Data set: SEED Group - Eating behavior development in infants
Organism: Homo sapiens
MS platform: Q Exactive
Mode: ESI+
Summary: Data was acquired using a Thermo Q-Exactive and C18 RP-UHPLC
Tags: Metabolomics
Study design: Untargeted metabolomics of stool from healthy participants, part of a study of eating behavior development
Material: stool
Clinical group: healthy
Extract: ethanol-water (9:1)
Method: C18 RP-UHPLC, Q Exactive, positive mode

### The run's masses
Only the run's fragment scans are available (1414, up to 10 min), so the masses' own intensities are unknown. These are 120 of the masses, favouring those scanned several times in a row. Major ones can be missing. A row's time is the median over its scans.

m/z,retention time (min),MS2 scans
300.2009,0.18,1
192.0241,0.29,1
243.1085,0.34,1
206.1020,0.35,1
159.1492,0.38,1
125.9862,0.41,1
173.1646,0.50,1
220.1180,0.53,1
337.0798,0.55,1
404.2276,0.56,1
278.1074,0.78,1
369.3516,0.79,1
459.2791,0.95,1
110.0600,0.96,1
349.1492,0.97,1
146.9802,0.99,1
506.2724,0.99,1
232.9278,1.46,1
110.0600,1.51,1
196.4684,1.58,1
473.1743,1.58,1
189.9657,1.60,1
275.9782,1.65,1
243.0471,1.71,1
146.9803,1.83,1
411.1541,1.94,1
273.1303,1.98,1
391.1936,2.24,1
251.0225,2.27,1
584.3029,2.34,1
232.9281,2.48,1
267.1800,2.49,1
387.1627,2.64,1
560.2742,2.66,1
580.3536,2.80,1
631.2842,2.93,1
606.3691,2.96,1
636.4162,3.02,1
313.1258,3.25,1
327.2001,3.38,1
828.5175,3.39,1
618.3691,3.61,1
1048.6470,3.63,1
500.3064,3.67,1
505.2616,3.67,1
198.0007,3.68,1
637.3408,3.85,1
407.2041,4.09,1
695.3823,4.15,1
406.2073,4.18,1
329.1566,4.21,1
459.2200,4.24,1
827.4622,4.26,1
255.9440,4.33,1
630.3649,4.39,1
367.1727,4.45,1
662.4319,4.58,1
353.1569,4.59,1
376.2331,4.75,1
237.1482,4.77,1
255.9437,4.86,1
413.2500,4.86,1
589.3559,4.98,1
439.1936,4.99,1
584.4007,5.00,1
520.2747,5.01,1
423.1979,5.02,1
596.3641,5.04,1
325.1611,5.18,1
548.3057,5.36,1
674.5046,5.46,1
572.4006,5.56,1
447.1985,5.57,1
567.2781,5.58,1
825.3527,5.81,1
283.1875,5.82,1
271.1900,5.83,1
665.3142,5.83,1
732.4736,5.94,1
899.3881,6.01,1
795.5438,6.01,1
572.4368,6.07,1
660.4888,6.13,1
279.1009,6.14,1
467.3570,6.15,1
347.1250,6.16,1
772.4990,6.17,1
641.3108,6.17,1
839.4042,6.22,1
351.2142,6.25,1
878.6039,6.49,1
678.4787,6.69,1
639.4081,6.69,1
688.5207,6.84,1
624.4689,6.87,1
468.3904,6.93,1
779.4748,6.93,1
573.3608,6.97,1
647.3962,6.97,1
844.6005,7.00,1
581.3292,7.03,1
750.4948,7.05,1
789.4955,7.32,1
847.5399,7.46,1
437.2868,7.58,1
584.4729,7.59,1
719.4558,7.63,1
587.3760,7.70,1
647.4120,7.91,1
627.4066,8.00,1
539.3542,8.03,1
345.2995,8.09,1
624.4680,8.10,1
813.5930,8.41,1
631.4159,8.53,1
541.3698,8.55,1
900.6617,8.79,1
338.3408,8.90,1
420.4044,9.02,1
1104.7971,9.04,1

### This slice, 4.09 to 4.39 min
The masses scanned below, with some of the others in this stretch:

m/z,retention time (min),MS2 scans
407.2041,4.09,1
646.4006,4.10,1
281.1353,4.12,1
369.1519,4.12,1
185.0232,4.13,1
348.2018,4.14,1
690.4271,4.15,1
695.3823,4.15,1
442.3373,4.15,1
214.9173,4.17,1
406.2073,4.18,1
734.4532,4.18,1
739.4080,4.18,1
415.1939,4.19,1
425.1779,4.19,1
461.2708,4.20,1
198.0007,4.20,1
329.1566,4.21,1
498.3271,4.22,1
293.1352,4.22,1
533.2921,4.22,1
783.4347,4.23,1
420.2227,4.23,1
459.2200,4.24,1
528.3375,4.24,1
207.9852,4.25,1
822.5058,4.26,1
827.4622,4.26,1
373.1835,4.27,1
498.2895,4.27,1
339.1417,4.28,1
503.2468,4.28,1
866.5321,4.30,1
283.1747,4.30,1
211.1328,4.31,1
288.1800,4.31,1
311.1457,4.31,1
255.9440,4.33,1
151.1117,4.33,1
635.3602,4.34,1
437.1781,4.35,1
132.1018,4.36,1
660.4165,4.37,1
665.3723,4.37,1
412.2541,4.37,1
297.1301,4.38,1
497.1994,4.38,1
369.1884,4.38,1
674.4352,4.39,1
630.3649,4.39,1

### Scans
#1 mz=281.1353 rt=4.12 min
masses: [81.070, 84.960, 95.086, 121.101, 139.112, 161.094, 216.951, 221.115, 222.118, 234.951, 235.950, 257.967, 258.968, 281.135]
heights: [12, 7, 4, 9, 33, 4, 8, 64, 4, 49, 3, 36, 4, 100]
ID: Reads as metal adduct ion.

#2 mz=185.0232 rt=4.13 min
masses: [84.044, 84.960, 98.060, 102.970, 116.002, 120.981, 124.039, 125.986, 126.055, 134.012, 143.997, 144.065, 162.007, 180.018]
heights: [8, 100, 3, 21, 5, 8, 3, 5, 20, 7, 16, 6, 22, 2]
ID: Probably not a sample metabolite as such: calcium adduct ion, CaC5H9N2O3+.

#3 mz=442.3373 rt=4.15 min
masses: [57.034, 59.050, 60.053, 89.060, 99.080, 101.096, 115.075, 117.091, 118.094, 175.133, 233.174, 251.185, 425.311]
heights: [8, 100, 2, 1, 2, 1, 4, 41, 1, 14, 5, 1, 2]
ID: [M+NH4]+ of C21H44O8, probably PPG (7), CC(O)COC(C)COC(C)COC(C)COC(C)COC(C)COC(C)CO. Class: Organooxygen compounds.
Candidates for C21H44O8 [M+NH4]+, with the chance of each: PPG (7), CC(O)COC(C)COC(C)COC(C)COC(C)COC(C)COC(C)CO (86%); CC(O)COCC(C)OCC(C)OCC(C)OCC(C)OCC(C)OCC(C)O (3%); other (11%)
Peaks: 57.034 = C3H5O+; 59.050 = C3H7O+; 117.091 = C6H13O2+; 175.133 = C9H19O3+; 233.174 = C12H25O4+

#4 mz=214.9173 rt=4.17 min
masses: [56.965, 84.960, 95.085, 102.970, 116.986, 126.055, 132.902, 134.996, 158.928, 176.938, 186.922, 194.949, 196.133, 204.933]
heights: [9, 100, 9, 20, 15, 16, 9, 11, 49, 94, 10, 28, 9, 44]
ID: Reads as inorganic or metal-containing ion.

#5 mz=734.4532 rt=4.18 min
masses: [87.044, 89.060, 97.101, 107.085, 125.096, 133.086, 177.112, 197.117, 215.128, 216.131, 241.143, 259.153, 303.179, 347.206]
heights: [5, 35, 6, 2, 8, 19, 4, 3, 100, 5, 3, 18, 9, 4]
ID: Ion C33H68NO16+, likely [M+NH4]+ of C33H64O16; structure open.
Peaks: 87.044 = C4H7O2+; 89.060 = C4H9O2+; 97.101 = C7H13+; 125.096 = C8H13O+; 177.112 = C8H17O4+; 215.128 = C11H19O4+; 259.153 = C13H23O5+; 303.179 = C15H27O6+; 347.206 = C17H31O7+

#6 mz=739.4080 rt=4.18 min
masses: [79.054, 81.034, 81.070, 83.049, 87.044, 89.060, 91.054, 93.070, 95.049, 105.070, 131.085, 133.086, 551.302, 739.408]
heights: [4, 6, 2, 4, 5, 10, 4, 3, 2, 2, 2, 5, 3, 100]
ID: Appears at about the same time as scan 5, and together they fit one molecule, C33H64O16, as [M+NH4]+ there and [M+Na]+ here. The ion is then C33H64NaO16+.
Peaks: 79.054 = C6H7+; 81.034 = C5H5O+; 81.070 = C6H9+; 83.049 = C5H7O+; 87.044 = C4H7O2+; 89.060 = C4H9O2+; 91.054 = C7H7+; 93.070 = C7H9+; 95.049 = C6H7O+; 105.070 = C8H9+; 131.085 = C10H11+; 551.302 = C24H48NaO12+; 739.408 = C33H64NaO16+ (precursor)

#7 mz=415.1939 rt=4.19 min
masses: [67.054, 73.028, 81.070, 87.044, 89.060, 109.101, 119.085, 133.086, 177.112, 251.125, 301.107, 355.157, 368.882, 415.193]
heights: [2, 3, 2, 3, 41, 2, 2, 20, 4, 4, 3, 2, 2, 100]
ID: Tentative composition C18H32NaO9+. This ion alone may not settle the call.
Peaks: 73.028 = C3H5O2+; 81.070 = C6H9+; 87.044 = C4H7O2+; 89.060 = C4H9O2+; 109.101 = C8H13+; 177.112 = C8H17O4+; 251.125 = C12H20NaO4+; 415.193 = C18H32NaO9+ (precursor)

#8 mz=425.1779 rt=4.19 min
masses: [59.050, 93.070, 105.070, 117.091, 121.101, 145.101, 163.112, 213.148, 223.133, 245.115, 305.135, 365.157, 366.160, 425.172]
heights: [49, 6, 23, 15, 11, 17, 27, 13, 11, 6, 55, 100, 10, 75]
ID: Precursor loses C2H4O2 to 365.157. Low-mass fragments fit 163.112 C11H15O+, 145.101 C11H13+, 121.101 C9H13+, 117.091 C6H13O2+, 105.070 C8H9+, 93.070 C7H9+, 59.050 C3H7O+. Candidate ion formulas, none certain: C25H29O4S+ 0.39; C19H30NaO9+ 0.27. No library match.

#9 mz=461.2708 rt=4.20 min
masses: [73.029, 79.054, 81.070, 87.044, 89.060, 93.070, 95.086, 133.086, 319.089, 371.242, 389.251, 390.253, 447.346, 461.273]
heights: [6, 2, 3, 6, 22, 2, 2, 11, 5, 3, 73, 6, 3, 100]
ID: Tentative composition C27H41O4S+. This ion alone may not settle the call.
Peaks: 73.029 = C3H5O2+; 81.070 = C6H9+; 87.044 = C4H7O2+; 389.251 = C24H37O2S+ loss of C3H4O2; 461.273 = C27H41O4S+ (precursor)

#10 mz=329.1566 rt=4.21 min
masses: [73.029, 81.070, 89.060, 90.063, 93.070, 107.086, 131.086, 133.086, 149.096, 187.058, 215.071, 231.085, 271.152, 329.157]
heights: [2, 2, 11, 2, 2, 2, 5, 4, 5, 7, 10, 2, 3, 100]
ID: Tentative composition C14H26NaO7+. This ion alone may not settle the call.
Peaks: 73.029 = C3H5O2+; 81.070 = C6H9+; 89.060 = C4H9O2+; 93.070 = C7H9+; 107.086 = C8H11+; 131.086 = C10H11+; 149.096 = C10H13O+; 187.058 = C6H12NaO5+; 231.085 = C8H16NaO6+ loss of C6H10O; 271.152 = C12H24NaO5+ loss of C2H2O2; 329.157 = C14H26NaO7+ (precursor)

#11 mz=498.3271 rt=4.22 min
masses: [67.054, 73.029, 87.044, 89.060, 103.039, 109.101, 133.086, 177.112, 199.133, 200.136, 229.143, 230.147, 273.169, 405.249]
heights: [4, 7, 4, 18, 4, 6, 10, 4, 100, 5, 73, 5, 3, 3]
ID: Ion C23H48NO10+, likely [M+NH4]+ of C23H44O10; structure open.
Peaks: 73.029 = C3H5O2+; 87.044 = C4H7O2+; 89.060 = C4H9O2+; 103.039 = C4H7O3+; 109.101 = C8H13+; 199.133 = C11H19O3+; 229.143 = C12H21O4+

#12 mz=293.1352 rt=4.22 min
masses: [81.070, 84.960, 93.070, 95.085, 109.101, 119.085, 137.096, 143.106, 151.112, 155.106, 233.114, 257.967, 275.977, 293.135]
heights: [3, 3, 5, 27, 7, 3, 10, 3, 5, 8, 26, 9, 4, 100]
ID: Tentative composition C14H22NaO5+.
Peaks: 81.070 = C6H9+; 93.070 = C7H9+; 95.085 = C7H11+; 109.101 = C8H13+; 119.085 = C9H11+; 137.096 = C9H13O+; 143.106 = C8H15O2+; 151.112 = C10H15O+; 155.106 = C9H15O2+; 233.114 = C12H18NaO3+ loss of C2H4O2; 293.135 = C14H22NaO5+ (precursor)

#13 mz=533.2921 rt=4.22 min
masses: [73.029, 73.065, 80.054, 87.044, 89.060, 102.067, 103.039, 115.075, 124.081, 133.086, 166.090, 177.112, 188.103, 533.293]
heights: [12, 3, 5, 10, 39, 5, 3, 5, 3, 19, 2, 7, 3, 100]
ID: Tentative composition C24H46NaO11+. The call may need more than this one scan.
Candidates for C24H46O11 [M+Na]+, with the chance of each: CCCCCCCC(=O)OCCOCCOCCOCCOCCOCCOCCOCC(=O)O (14%); CCCCC(CC)C(=O)OCCOCCOCCOCCOCCOCCOCCOCC(=O)O (8%); other (78%)
Peaks: 73.029 = C3H5O2+; 73.065 = C4H9O+; 87.044 = C4H7O2+; 89.060 = C4H9O2+; 103.039 = C4H7O3+; 115.075 = C6H11O2+; 177.112 = C8H17O4+; 533.293 = C24H46NaO11+ (precursor)

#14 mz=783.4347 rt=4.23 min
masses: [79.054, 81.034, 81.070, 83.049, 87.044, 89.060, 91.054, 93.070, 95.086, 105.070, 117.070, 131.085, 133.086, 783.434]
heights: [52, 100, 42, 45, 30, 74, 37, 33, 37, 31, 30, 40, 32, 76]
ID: Ion C35H68NaO17+, likely [M+Na]+ of C35H68O17; structure open. This ion alone may not settle the call.
Peaks: 79.054 = C6H7+; 81.034 = C5H5O+; 81.070 = C6H9+; 83.049 = C5H7O+; 87.044 = C4H7O2+; 89.060 = C4H9O2+; 91.054 = C7H7+; 93.070 = C7H9+; 95.086 = C7H11+; 105.070 = C8H9+; 117.070 = C9H9+; 131.085 = C10H11+; 783.434 = C35H68NaO17+ (precursor)

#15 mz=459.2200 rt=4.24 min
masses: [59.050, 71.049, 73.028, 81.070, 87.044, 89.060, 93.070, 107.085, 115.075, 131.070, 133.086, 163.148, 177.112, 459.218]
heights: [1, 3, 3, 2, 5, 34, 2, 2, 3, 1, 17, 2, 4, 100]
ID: Low-mass fragments fit 163.148 C12H19+, 115.075 C6H11O2+, 107.085 C8H11+, 93.070 C7H9+, 89.060 C4H9O2+, 87.044 C4H7O2+, 81.070 C6H9+, 73.028 C3H5O2+, 71.049 C4H7O+. Commonly read as 89.060 (polyethylene glycol unit), though other structures fit. Candidate ion formulas, none certain: C20H36NaO10+ 0.16. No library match.

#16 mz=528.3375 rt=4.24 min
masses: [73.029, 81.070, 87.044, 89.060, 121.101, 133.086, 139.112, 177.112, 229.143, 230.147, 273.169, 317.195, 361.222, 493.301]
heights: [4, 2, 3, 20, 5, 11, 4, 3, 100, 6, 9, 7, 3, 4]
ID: Ion C24H50NO11+, likely [M+NH4]+ of C24H46O11; structure open.
Peaks: 73.029 = C3H5O2+; 89.060 = C4H9O2+; 121.101 = C9H13+; 139.112 = C9H15O+; 229.143 = C12H21O4+; 273.169 = C14H25O5+

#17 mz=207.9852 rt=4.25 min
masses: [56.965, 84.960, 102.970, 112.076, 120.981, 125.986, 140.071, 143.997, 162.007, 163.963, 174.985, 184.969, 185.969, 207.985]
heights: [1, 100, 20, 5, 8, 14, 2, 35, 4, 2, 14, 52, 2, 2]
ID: Reads as inorganic or metal-containing ion.

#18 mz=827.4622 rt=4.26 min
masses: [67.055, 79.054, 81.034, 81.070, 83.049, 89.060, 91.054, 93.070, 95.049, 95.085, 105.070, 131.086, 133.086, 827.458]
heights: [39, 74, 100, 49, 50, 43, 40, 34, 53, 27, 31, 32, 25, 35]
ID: Ion C37H72NaO18+, likely [M+Na]+ of C37H72O18; structure open. This ion alone may not settle the call.
Peaks: 67.055 = C5H7+; 79.054 = C6H7+; 81.034 = C5H5O+; 81.070 = C6H9+; 83.049 = C5H7O+; 89.060 = C4H9O2+; 91.054 = C7H7+; 93.070 = C7H9+; 95.049 = C6H7O+; 95.085 = C7H11+; 105.070 = C8H9+; 131.086 = C10H11+; 827.458 = C37H72NaO18+ (precursor)

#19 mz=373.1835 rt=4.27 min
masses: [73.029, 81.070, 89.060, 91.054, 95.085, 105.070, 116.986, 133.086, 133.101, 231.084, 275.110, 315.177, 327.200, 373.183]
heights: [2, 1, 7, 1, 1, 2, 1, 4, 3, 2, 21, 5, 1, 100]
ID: Tentative composition C16H30NaO8+. This ion alone may not settle the call.
Peaks: 73.029 = C3H5O2+; 81.070 = C6H9+; 89.060 = C4H9O2+; 91.054 = C7H7+; 105.070 = C8H9+; 231.084 = C8H16NaO6+; 275.110 = C10H20NaO7+ loss of C6H10O; 315.177 = C14H28NaO6+ loss of C2H2O2; 373.183 = C16H30NaO8+ (precursor)

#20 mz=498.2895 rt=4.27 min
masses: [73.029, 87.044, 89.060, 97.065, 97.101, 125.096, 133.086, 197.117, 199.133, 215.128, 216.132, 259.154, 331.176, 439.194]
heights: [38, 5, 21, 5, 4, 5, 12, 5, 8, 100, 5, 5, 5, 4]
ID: Ion C22H44NO11+, likely [M+NH4]+ of C22H40O11; structure open.
Peaks: 73.029 = C3H5O2+; 87.044 = C4H7O2+; 89.060 = C4H9O2+; 97.065 = C6H9O+; 97.101 = C7H13+; 125.096 = C8H13O+; 197.117 = C11H17O3+; 199.133 = C11H19O3+; 215.128 = C11H19O4+; 259.154 = C13H23O5+

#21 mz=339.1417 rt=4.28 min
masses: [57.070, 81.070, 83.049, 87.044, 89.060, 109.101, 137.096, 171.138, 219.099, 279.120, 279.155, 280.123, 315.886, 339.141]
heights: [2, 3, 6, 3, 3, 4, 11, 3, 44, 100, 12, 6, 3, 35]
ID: Ion C15H24NaO7+, likely [M+Na]+ of C15H24O7; structure open.
Candidates for C15H24O7 [M+Na]+, with the chance of each: CC(=O)OC(C)C1OC(OC(C)=O)C(C)C(OC(C)=O)C1C (9%); CC(=O)OC(C)C1OC(OC(C)=O)C(OC(C)=O)C(C)C1C (6%); CC(=O)OC1OC(C(C)C)C(C)C(OC(C)=O)C1OC(C)=O (5%); other (80%)
Peaks: 83.049 = C5H7O+; 137.096 = C9H13O+; 219.099 = C11H16NaO3+; 279.120 = C13H20NaO5+ loss of C2H4O2; 339.141 = C15H24NaO7+ (precursor)

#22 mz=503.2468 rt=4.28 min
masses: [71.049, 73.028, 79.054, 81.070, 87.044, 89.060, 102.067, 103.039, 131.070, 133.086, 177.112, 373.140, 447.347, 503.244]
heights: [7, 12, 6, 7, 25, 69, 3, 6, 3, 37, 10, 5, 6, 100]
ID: Elutes with scan 20, and the two masses fit one molecule, C22H40O11, as [M+NH4]+ there and [M+Na]+ here. So this ion is probably C22H40NaO11+.
Peaks: 71.049 = C4H7O+; 73.028 = C3H5O2+; 79.054 = C6H7+; 81.070 = C6H9+; 87.044 = C4H7O2+; 89.060 = C4H9O2+; 103.039 = C4H7O3+; 131.070 = C6H11O3+; 177.112 = C8H17O4+; 503.244 = C22H40NaO11+ (precursor)

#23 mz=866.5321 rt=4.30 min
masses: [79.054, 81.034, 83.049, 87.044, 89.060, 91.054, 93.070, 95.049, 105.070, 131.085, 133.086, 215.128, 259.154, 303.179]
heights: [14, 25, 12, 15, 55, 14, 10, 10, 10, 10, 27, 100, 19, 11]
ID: Ion C39H80NO19+, likely [M+NH4]+ of C39H76O19; structure open. This scan alone may not settle the call.
Candidates for C39H76O19 [M+NH4]+, with the chance of each: O=C(O)CCCCCCCC(=O)OCCOCCOCCOCCOCCOCCOCCOCCOCCOCCOCCOCCOCCOCCOCCO (in silico) (17%); other (83%)
Peaks: 79.054 = C6H7+; 81.034 = C5H5O+; 83.049 = C5H7O+; 87.044 = C4H7O2+; 89.060 = C4H9O2+; 91.054 = C7H7+; 93.070 = C7H9+; 95.049 = C6H7O+; 105.070 = C8H9+; 131.085 = C10H11+; 215.128 = C11H19O4+; 259.154 = C13H23O5+

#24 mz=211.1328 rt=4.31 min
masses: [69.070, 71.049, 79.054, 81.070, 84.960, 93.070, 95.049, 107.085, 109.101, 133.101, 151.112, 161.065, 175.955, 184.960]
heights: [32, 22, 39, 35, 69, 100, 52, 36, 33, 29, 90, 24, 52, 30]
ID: Ion C12H19O3+, likely [M+H]+ of C12H18O3; structure open.
Peaks: 69.070 = C5H9+; 71.049 = C4H7O+; 79.054 = C6H7+; 81.070 = C6H9+; 93.070 = C7H9+; 95.049 = C6H7O+; 107.085 = C8H11+; 109.101 = C8H13+; 151.112 = C10H15O+ loss of C2H4O2

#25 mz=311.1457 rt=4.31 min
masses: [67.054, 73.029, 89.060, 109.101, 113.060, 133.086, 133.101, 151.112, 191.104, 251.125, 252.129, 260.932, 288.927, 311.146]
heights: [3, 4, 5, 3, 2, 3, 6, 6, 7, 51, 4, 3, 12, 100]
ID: Tentative composition C14H24NaO6+.
Peaks: 67.054 = C5H7+; 73.029 = C3H5O2+; 89.060 = C4H9O2+; 109.101 = C8H13+; 113.060 = C6H9O2+; 151.112 = C10H15O+; 191.104 = C10H16NaO2+; 251.125 = C12H20NaO4+ loss of C2H4O2; 311.146 = C14H24NaO6+ (precursor)

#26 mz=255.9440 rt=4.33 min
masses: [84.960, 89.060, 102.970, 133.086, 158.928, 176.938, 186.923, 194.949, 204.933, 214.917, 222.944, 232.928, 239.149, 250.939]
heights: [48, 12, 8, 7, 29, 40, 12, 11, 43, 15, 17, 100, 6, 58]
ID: Reads as inorganic or metal-containing ion.

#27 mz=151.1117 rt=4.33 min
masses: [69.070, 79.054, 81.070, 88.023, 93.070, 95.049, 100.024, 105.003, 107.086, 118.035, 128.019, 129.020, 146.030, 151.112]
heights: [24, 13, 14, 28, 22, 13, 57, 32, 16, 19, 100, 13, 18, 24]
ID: The ion is C10H15O+. Some main peaks are unassigned, so the spectrum may be mixed.

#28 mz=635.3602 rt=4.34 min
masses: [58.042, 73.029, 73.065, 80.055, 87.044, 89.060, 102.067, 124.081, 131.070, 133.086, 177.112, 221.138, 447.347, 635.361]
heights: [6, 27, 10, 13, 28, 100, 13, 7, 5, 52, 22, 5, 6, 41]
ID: Low-mass fragments fit 131.070 C6H11O3+, 89.060 C4H9O2+, 87.044 C4H7O2+, 73.065 C4H9O+, 73.029 C3H5O2+. Commonly read as 89.060 (polyethylene glycol unit), though other structures fit. No formula scored well. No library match.

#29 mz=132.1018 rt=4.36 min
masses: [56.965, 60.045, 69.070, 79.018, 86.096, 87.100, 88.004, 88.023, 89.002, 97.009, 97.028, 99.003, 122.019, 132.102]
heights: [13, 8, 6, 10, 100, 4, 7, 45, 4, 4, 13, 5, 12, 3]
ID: Tentatively Leucine, CC(C)CC(N)C(=O)O or a related isomer (C6H13NO2, [M+H]+). Class: Carboxylic acids and derivatives.
Peaks: 60.045 = C2H6NO+ loss of C4H8O; 69.070 = C5H9+ loss of CH5NO2; 86.096 = C5H12N+ loss of CH2O2; 132.102 = C6H14NO2+ (precursor)

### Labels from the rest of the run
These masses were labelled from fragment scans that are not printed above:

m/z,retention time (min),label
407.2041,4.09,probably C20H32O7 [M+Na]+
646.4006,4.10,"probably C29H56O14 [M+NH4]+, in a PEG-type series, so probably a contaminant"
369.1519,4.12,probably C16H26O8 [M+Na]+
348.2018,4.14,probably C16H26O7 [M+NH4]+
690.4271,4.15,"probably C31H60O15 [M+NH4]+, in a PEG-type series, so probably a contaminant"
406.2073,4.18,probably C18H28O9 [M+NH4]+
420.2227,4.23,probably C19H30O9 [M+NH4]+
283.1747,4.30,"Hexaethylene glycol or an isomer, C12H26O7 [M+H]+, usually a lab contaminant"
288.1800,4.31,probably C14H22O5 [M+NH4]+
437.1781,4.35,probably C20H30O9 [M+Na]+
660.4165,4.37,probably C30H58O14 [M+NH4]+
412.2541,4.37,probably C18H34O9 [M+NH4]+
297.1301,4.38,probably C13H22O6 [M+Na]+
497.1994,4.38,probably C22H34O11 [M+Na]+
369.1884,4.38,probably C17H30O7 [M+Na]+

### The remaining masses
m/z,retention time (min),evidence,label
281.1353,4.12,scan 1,probably a metal adduct ion
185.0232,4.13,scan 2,probably a calcium adduct ion
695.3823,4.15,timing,"probably [M+Na]+ of the molecule that gives 690.4271 (C31H60O15), in a PEG-type series, so probably a contaminant"
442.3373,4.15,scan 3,"likely PPG (7), C21H44O8 [M+NH4]+, usually a lab contaminant"
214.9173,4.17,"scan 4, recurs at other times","probably an inorganic or metal-containing ion (perhaps background, or a peak's tail)"
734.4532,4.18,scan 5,"probably C33H64O16 [M+NH4]+, in a PEG-type series, so probably a contaminant"
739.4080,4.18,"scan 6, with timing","probably [M+Na]+ of the molecule that gives 734.4532 (C33H64O16), in a PEG-type series, so probably a contaminant"
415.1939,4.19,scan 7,tentatively C18H32NaO9+
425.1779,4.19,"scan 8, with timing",probably [M+Na]+ of the molecule that gives 420.2227 (C19H30O9)
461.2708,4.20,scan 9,tentatively C27H41O4S+
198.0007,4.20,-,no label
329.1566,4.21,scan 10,tentatively C14H26NaO7+
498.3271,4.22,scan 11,probably C23H44O10 [M+NH4]+
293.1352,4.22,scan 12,tentatively C14H22NaO5+
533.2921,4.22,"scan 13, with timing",probably [M+Na]+ of the molecule that gives 528.3375 (C24H46O11)
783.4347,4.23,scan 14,probably C35H68O17 [M+Na]+
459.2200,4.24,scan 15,no label
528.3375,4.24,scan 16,probably C24H46O11 [M+NH4]+
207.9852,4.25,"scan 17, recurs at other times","probably an inorganic or metal-containing ion (perhaps background, or a peak's tail)"
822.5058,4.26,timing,probably [M+NH4]+ of the molecule that gives 827.4622 (C37H72O18)
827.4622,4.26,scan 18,probably C37H72O18 [M+Na]+
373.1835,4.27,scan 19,tentatively C16H30NaO8+
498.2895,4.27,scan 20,probably C22H40O11 [M+NH4]+
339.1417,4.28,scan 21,probably C15H24O7 [M+Na]+
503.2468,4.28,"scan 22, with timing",probably [M+Na]+ of the molecule that gives 498.2895 (C22H40O11)
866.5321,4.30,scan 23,probably C39H76O19 [M+NH4]+
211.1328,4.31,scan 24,probably C12H18O3 [M+H]+
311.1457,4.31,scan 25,tentatively C14H24NaO6+
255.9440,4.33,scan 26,probably an inorganic or metal-containing ion
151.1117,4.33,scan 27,probably C10H15O+ (the spectrum may be mixed)
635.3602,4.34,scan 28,no label
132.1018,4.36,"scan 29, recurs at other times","tentatively Leucine or an isomer, C6H13NO2 [M+H]+ (perhaps background, or a peak's tail)"
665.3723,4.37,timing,probably [M+Na]+ of the molecule that gives 660.4165 (C30H58O14)
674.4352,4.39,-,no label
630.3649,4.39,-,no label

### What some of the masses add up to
- At 4.15 min, 2 masses probably come from one molecule, C31H60O15, in a PEG-type series, so probably a contaminant: 690.4271 [M+NH4]+ and 695.3823 [M+Na]+.
- At 4.18 min, 2 masses probably come from one molecule, C33H64O16, in a PEG-type series, so probably a contaminant: 734.4532 [M+NH4]+ and 739.4080 [M+Na]+.
- At 4.23 min, 2 masses probably come from one molecule, C19H30O9: 420.2227 [M+NH4]+ and 425.1779 [M+Na]+.
- At 4.24 min, 2 masses probably come from one molecule, C24H46O11: 528.3375 [M+NH4]+ and 533.2921 [M+Na]+.
- At 4.26 min, 2 masses probably come from one molecule, C37H72O18: 827.4622 [M+Na]+ and 822.5058 [M+NH4]+.
- At 4.27 min, 2 masses probably come from one molecule, C22H40O11: 498.2895 [M+NH4]+ and 503.2468 [M+Na]+.
- At 4.37 min, 2 masses probably come from one molecule, C30H58O14: 660.4165 [M+NH4]+ and 665.3723 [M+Na]+.